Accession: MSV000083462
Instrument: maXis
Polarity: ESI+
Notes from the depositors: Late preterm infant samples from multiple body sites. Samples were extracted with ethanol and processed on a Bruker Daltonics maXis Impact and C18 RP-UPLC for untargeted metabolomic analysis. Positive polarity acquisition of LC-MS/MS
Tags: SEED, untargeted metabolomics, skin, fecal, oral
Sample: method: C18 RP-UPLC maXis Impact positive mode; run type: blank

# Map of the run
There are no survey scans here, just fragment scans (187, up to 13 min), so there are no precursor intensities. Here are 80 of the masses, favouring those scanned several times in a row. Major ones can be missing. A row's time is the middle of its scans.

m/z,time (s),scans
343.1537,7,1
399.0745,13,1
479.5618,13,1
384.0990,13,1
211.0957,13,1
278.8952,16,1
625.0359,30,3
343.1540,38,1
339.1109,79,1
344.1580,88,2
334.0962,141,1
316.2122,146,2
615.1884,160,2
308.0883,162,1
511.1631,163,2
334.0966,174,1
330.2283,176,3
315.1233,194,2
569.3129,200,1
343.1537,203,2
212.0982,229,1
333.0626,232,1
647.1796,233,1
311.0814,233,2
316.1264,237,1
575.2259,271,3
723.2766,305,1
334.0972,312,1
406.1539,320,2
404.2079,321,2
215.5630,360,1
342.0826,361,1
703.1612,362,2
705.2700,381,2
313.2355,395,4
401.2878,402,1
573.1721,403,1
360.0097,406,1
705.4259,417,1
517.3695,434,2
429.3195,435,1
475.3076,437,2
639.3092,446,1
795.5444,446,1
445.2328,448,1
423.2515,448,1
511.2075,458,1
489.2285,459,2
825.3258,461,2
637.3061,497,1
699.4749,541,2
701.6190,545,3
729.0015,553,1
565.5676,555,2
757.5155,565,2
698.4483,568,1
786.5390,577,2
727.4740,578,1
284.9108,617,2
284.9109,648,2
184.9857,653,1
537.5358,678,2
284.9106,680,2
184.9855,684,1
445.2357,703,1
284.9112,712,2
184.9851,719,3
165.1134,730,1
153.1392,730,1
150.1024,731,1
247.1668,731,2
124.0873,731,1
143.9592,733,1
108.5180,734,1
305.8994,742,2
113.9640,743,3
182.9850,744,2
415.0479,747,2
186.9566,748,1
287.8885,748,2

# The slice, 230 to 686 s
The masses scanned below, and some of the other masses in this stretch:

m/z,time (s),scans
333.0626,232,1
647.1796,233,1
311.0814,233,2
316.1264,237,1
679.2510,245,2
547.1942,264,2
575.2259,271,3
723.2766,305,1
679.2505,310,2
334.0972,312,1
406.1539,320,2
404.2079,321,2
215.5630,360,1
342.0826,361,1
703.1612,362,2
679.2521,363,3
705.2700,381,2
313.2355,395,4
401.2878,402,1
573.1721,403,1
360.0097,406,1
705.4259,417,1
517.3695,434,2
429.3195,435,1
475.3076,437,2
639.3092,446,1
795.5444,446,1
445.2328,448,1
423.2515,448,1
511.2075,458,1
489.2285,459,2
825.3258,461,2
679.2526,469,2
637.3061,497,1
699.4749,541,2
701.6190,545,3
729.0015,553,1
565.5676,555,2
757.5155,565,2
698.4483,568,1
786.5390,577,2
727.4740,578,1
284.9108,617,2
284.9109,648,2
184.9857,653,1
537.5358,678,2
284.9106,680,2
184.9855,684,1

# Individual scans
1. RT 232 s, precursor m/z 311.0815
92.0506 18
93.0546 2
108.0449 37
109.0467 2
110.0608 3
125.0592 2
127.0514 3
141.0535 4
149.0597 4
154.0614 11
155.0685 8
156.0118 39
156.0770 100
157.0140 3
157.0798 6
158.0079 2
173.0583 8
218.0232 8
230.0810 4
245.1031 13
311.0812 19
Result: [M+H]+ of C12H14N4O4S, probably Sulfadimethoxine, COc1cc(NS(=O)(=O)c2ccc(N)cc2)nc(OC)n1.
Possible structures for C12H14N4O4S [M+H]+ (probability):
  79% Sulfadimethoxine, COc1cc(NS(=O)(=O)c2ccc(N)cc2)nc(OC)n1
  9% sulphamoprine, COc1cc(OC)nc(NS(=O)(=O)c2ccc(N)cc2)n1
  5% Sulfadoxine, COc1ncnc(NS(=O)(=O)c2ccc(N)cc2)c1OC
  7% other
Annotated peaks:
  m/z 311.0812 C12H15N4O4S+ precursor
  m/z 245.1031 C12H13N4O2+ (H2O2S lost)
  m/z 218.0232 C6H8N3O4S+ (*S(=O)(=O)Nc1cc(OC)nc(OC)n1)
  m/z 156.0770 C6H10N3O2+ (*Nc1cc(OC)nc(OC)n1)
  m/z 156.0118 C6H6NO2S+ (*S(=O)(=O)c1ccc(N)cc1)
  m/z 154.0614 C6H8N3O2+ (*Nc1cc(OC)nc(OC)n1)
  m/z 108.0449 C6H6NO+
  m/z 92.0506 C6H6N+ (*c1ccc(N)cc1)

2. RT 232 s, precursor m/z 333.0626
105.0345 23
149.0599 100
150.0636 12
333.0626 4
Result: Elutes with scan 1, and together they fit one molecule, C12H14N4O4S, as [M+H]+ there and [M+Na]+ here. [M+Na]+ of C12H14N4O4S, probably Sulfadimethoxine, COc1cc(NS(=O)(=O)c2ccc(N)cc2)nc(OC)n1. This ion alone may not settle the call.
Annotated peaks:
  m/z 333.0626 C12H14N4NaO4S+ precursor
  m/z 149.0599 C9H9O2+
  m/z 105.0345 C7H5O+

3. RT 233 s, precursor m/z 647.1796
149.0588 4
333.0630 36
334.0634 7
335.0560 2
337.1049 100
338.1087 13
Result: Candidate ion formulas, none certain: C27H35O18+ 0.36. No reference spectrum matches.

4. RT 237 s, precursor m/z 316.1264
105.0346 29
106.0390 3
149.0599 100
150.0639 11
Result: [M+H]+ of C18H18O5, probably Diethylene glycol dibenzoate, O=C(OCCOCCOC(=O)c1ccccc1)c1ccccc1. The selected precursor is its M+1 isotope peak.

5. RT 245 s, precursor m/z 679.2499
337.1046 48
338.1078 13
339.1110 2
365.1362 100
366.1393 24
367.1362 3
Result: Candidate ion formulas, none certain: C29H43O18+ 0.10. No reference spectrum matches.

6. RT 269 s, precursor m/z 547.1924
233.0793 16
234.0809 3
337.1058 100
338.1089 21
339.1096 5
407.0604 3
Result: Candidate ion formulas, none certain: C26H31N2O11+ 0.10. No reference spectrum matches.

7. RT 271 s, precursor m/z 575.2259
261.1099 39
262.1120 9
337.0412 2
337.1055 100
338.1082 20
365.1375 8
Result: Tentative composition C31H36NaO9+.

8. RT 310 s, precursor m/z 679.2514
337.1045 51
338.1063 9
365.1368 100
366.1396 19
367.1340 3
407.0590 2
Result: Candidate ion formulas, none certain: C40H39O10+ 0.13. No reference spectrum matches.

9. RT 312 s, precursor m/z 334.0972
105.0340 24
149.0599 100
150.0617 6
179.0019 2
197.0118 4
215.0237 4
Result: No confident formula. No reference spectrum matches.

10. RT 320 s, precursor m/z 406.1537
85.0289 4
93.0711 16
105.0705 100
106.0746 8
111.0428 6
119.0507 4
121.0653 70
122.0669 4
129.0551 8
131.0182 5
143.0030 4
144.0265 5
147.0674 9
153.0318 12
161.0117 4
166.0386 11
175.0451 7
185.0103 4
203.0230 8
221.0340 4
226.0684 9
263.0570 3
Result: Fragments with one fitting formula: 93.0711 C7H9+. No confident formula. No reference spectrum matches.

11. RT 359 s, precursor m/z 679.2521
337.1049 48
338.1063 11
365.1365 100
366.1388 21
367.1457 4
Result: Candidate ion formulas, none certain: C33H44O13P+ 0.14. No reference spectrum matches.

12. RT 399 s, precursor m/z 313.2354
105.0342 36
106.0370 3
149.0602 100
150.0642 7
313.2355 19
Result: Candidate ion formulas, none certain: C18H33O4+ 0.12. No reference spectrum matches.

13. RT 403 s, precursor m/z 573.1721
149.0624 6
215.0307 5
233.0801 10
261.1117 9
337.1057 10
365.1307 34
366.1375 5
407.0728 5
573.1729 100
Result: Likely formula C30H30O10 ([M+Na]+, ion C30H30NaO10+). A better scan would help confirm this.
Possible structures for C30H30O10 [M+Na]+ (probability):
  13% O=C(OCCOCCOC(=O)c1ccccc1C(=O)OCCOCCOC(=O)c1ccccc1)c1ccccc1 (in silico)
  87% other
Annotated peaks:
  m/z 573.1729 C30H30NaO10+ precursor
  m/z 215.0307 C10H8NaO4+

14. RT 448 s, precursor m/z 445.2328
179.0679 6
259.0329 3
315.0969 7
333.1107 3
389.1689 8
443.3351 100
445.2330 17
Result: Tentative composition C20H39NaO7P+. Much of the strong signal is not assigned to this ion.

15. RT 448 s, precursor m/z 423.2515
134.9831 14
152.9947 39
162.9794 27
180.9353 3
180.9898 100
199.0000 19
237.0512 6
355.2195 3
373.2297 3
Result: Tentatively dibutyl 2-dibutoxyphosphorylbutanedioate, CCCCOC(=O)CC(C(=O)OCCCC)P(=O)(OCCCC)OCCCC (C20H39O7P, [M+H]+). A better scan would help confirm this.
Possible structures for C20H39O7P [M+H]+ (probability):
  58% dibutyl 2-dibutoxyphosphorylbutanedioate, CCCCOC(=O)CC(C(=O)OCCCC)P(=O)(OCCCC)OCCCC
  42% other
Annotated peaks:
  m/z 237.0512 C8H14O6P+
  m/z 199.0000 C4H8O7P+
  m/z 180.9898 C4H6O6P+
  m/z 162.9794 C4H4O5P+
  m/z 152.9947 C3H6O5P+
  m/z 134.9831 C3H4O4P+

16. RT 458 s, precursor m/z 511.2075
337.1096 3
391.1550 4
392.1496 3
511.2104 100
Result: Likely formula C30H32O6 ([M+Na]+, ion C30H32NaO6+). This ion alone may not settle the call.
Annotated peaks:
  m/z 511.2104 C30H32NaO6+ precursor
  m/z 337.1096 C20H17O5+

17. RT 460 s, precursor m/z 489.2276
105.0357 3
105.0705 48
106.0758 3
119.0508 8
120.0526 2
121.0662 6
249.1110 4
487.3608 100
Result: Elutes with scan 16, and the two masses fit one molecule, C30H32O6, as [M+Na]+ there and [M+H]+ here. That would make the ion C30H33O6+.

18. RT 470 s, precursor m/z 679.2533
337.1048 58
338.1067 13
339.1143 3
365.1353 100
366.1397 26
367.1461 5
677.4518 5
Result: Candidate ion formulas, none certain: C40H39O10+ 0.12. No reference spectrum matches.

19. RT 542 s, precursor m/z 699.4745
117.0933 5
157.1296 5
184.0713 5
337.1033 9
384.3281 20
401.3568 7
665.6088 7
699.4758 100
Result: Tentatively the lipid PC 30:4 (C38H68NO8P, [M+H]+). The selected precursor is its M+1 isotope peak.

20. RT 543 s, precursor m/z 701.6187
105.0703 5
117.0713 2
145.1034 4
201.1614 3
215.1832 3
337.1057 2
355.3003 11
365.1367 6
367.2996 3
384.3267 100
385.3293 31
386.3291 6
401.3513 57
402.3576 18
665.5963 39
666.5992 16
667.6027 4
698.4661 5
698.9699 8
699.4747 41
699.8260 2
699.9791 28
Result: Tentative composition C44H81N2O4+.
Possible structures for C44H80N2O4 [M+H]+ (probability):
  28% CCCCCCC(O)CCCCCCCCCCC(=O)NCc1cccc(CNC(=O)CCCCCCCCCCC(O)CCCCCC)c1
  17% CCCCCCC(O)CCCCCCCCCCC(=O)NCc1ccc(CNC(=O)CCCCCCCCCCC(O)CCCCCC)cc1
  3% CCCCCCCC(O)CCCCCCCCCC(=O)NCc1cccc(CNC(=O)CCCCCCCCCC(O)CCCCCCC)c1
  52% other
Annotated peaks:
  m/z 665.5963 C44H77N2O2+ (2 H2O lost)
  m/z 401.3513 C26H45N2O+
  m/z 384.3267 C26H42NO+
  m/z 105.0703 C8H9+

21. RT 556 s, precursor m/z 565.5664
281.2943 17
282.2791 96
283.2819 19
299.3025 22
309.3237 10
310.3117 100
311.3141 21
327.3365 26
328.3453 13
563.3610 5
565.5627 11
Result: [M+H]+ of C36H72N2O2; probably N-[2-(hexadecanoylamino)ethyl]octadecanamide, CCCCCCCCCCCCCCCCCC(=O)NCCNC(=O)CCCCCCCCCCCCCCC or a near isomer. Class: Fatty Acyls.
Annotated peaks:
  m/z 565.5627 C36H73N2O2+ precursor
  m/z 327.3365 C20H43N2O+
  m/z 310.3117 C20H40NO+
  m/z 309.3237 C20H41N2+
  m/z 282.2791 C18H36NO+
  m/z 281.2943 C18H37N2+

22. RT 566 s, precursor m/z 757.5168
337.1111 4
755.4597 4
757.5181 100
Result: Tentative composition C42H75N2NaO6P+. This ion alone may not settle the call.

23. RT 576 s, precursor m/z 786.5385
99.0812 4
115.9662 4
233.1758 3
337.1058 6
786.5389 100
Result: Tentative composition C44H78NNaO7P+. This ion alone may not settle the call.
Annotated peaks:
  m/z 786.5389 C44H78NNaO7P+ precursor
  m/z 233.1758 C12H25O4+
  m/z 99.0812 C6H11O+

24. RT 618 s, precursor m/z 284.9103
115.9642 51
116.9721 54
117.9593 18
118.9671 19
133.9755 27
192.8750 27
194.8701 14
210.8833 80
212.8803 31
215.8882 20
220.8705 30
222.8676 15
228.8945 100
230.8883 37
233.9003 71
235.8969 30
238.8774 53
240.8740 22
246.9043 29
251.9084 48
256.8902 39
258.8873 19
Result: Reads as inorganic or metal-containing ion.

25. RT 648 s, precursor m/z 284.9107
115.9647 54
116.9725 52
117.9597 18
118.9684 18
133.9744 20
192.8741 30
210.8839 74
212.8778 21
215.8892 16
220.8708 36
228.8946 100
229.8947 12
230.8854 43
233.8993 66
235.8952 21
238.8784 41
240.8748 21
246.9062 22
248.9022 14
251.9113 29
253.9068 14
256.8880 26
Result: Reads as inorganic or metal-containing ion.

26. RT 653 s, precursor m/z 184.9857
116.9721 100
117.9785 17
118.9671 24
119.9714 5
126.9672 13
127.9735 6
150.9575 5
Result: Reads as inorganic or metal-containing ion.

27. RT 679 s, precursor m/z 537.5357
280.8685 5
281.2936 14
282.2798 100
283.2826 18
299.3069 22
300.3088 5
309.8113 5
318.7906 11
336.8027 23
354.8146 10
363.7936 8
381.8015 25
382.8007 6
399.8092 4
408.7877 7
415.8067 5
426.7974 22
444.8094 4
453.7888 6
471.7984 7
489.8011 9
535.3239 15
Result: Tentatively N-[2-(hexadecanoylamino)ethyl]hexadecanamide, CCCCCCCCCCCCCCCC(=O)NCCNC(=O)CCCCCCCCCCCCCCC or a related isomer (C34H68N2O2, [M+H]+).
Annotated peaks:
  m/z 299.3069 C18H39N2O+
  m/z 282.2798 C18H36NO+
  m/z 281.2936 C18H37N2+

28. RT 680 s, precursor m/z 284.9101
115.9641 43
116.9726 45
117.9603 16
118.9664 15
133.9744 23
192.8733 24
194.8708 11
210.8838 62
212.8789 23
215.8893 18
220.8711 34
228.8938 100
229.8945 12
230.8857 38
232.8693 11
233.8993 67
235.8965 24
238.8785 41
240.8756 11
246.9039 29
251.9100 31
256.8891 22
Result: Reads as inorganic or metal-containing ion.

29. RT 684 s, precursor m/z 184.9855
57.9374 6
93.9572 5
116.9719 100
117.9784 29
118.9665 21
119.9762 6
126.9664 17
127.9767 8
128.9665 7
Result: Reads as inorganic or metal-containing ion.

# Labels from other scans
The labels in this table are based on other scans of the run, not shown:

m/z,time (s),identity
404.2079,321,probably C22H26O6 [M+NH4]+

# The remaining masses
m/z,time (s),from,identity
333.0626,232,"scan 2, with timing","probably [M+Na]+ of the molecule that gives 311.0814 (likely Sulfadimethoxine), often an added standard"
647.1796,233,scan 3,unassigned
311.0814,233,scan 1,"likely Sulfadimethoxine, C12H14N4O4S [M+H]+, often an added standard"
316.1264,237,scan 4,perhaps an isotope peak of C18H19O5+
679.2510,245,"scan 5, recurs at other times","unassigned (perhaps background, or a peak's tail)"
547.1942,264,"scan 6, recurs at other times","unassigned (perhaps background, or a peak's tail)"
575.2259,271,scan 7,tentatively C31H36NaO9+
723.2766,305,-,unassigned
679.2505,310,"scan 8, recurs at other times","unassigned (perhaps background, or a peak's tail)"
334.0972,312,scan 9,unassigned
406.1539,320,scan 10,unassigned
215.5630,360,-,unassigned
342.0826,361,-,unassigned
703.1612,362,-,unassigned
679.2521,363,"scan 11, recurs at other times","unassigned (perhaps background, or a peak's tail)"
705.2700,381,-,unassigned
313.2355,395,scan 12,unassigned
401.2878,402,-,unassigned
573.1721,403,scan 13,probably C30H30O10 [M+Na]+
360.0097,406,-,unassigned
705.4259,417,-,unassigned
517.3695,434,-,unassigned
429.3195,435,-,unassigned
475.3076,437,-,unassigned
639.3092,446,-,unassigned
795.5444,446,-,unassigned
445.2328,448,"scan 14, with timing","probably [M+Na]+ of the molecule that gives 423.2515 (tentatively dibutyl 2-dibutoxyphosphorylbutanedioate), usually a lab contaminant"
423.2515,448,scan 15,"tentatively dibutyl 2-dibutoxyphosphorylbutanedioate, C20H39O7P [M+H]+, usually a lab contaminant"
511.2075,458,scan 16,probably C30H32O6 [M+Na]+
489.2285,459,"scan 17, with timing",probably [M+H]+ of the molecule that gives 511.2075 (C30H32O6)
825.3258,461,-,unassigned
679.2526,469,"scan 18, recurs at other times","unassigned (perhaps background, or a peak's tail)"
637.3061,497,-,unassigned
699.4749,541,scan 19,perhaps an isotope peak of C38H69NO8P+
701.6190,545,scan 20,tentatively C44H81N2O4+
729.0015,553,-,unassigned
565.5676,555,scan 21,"likely N-[2-(hexadecanoylamino)ethyl]octadecanamide or an isomer, C36H72N2O2 [M+H]+, usually a lab contaminant"
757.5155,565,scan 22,tentatively C42H75N2NaO6P+
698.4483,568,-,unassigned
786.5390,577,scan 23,tentatively C44H78NNaO7P+
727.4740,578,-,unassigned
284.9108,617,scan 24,probably an inorganic or metal-containing ion
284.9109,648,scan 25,probably an inorganic or metal-containing ion
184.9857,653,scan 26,probably an inorganic or metal-containing ion
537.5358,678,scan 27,"tentatively N-[2-(hexadecanoylamino)ethyl]hexadecanamide or an isomer, C34H68N2O2 [M+H]+, usually a lab contaminant"
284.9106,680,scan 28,probably an inorganic or metal-containing ion
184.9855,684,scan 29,probably an inorganic or metal-containing ion

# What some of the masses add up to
- At 233 s, 2 masses probably come from one molecule, likely Sulfadimethoxine (C12H14N4O4S), often an added standard: 311.0814 [M+H]+ and 333.0626 [M+Na]+.
- At 448 s, 2 masses probably come from one molecule, tentatively dibutyl 2-dibutoxyphosphorylbutanedioate (C20H39O7P), usually a lab contaminant: 423.2515 [M+H]+ and 445.2328 [M+Na]+.
- At 458 s, 2 masses probably come from one molecule, C30H32O6: 511.2075 [M+Na]+ and 489.2285 [M+H]+.